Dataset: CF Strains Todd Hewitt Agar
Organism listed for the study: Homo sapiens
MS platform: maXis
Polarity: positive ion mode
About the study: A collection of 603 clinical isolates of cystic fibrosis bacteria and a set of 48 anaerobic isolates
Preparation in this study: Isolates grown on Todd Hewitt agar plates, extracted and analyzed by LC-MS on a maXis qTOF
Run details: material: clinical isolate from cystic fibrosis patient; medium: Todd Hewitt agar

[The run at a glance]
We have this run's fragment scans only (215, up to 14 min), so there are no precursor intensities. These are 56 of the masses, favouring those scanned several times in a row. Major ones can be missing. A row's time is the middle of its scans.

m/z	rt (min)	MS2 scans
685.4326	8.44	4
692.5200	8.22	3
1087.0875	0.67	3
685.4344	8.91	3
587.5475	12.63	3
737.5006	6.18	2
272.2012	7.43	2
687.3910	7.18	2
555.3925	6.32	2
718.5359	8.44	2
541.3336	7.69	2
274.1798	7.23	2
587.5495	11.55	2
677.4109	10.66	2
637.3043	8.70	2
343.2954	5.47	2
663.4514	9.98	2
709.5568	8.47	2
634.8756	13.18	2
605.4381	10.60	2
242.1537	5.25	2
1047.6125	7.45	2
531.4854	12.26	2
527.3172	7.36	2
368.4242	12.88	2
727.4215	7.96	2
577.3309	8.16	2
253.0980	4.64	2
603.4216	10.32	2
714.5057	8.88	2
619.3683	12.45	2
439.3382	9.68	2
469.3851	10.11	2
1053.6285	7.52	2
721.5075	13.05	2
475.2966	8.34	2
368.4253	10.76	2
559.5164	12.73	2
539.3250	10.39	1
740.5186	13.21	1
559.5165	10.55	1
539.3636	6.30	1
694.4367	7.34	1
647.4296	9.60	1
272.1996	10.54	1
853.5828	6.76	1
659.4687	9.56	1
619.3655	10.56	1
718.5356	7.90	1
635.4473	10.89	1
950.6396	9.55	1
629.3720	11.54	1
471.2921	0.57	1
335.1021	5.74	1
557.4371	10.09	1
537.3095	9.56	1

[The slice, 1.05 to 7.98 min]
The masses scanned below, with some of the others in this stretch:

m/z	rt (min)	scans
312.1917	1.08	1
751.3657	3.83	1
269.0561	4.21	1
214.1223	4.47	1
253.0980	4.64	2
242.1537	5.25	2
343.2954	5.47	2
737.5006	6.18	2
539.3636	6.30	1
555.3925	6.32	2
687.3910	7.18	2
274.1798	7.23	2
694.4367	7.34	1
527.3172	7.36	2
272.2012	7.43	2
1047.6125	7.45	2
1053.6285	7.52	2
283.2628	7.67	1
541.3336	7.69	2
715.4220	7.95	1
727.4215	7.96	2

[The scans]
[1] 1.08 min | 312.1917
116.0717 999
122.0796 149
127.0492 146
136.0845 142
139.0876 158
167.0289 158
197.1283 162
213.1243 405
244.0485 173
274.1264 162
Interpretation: Best ion formula, uncertain: C15H26N3O4+.

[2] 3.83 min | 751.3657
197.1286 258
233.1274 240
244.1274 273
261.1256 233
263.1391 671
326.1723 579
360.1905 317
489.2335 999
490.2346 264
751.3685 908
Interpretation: Best ion formula, uncertain: C38H51N6O10+. (p = 0.58).
Peak formulas, by exact mass:
751.3685 = precursor
360.1905 = C19H26N3O4+
263.1391 = C14H19N2O3+
261.1256 = C19H17O+
244.1274 = C10H18N3O4+
233.1274 = C13H17N2O2+
197.1286 = C10H17N2O2+
Ranked candidates for C38H50N6O10 [M+H]+:
CC(C)C(NC(=O)C(N)Cc1ccc(O)cc1)C(=O)N1CCCC1C(=O)NC(CCC(=O)O)C(=O)N1CCCC1C(=O)NC(Cc1ccccc1)C(=O)O, p=23%
CC(C)C(NC(=O)C1CCCN1C(=O)C(N)Cc1ccc(O)cc1)C(=O)NC(CCC(=O)O)C(=O)N1CCCC1C(=O)NC(Cc1ccccc1)C(=O)O, p=17%
none of these, p=60%

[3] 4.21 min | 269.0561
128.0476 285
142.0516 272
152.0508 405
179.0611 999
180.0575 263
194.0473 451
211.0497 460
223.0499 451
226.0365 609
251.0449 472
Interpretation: [M+H]+ of C14H8N2O4; probably Phenazine-1,6-dicarboxylic acid, O=C(O)c1cccc2nc3c(C(=O)O)cccc3nc12 or a near isomer.

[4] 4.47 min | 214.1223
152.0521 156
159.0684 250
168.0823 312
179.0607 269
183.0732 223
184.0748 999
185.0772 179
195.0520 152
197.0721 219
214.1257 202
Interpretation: No formula scored well. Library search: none.

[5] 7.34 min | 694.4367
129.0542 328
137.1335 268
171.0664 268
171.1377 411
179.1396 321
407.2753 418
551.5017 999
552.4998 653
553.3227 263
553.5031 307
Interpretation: Best ion formula, uncertain: C34H64NO13+. Another ion of the same compound would help confirm this.

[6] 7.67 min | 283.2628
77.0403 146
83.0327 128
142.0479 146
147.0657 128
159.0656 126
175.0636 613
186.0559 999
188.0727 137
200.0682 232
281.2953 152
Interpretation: Best ion formula, uncertain: C18H35O2+. The call may need more than this one scan. Some main peaks are unassigned, so the spectrum may be mixed.

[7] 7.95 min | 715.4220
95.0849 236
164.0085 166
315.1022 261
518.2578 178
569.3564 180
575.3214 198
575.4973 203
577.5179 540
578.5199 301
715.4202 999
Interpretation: Small ions: 95.0849 C7H11+. No formula scored well. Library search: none.

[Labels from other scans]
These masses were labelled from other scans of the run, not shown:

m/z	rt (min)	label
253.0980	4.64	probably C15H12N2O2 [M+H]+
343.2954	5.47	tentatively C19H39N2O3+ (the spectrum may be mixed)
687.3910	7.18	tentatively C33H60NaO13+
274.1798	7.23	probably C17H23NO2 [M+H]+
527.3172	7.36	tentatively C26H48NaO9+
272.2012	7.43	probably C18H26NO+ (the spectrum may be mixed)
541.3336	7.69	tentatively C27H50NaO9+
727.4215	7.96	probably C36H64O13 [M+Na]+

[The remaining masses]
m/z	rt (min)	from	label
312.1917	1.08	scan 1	tentatively C15H26N3O4+
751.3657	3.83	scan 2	tentatively C38H51N6O10+
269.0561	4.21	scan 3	likely Phenazine-1,6-dicarboxylic acid or an isomer, C14H8N2O4 [M+H]+
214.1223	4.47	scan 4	unknown
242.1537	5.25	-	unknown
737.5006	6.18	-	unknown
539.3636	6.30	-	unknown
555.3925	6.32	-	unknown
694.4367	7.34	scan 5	tentatively C34H64NO13+
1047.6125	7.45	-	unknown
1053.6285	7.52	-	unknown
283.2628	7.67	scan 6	tentatively C18H35O2+ (the spectrum may be mixed)
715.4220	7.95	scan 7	unknown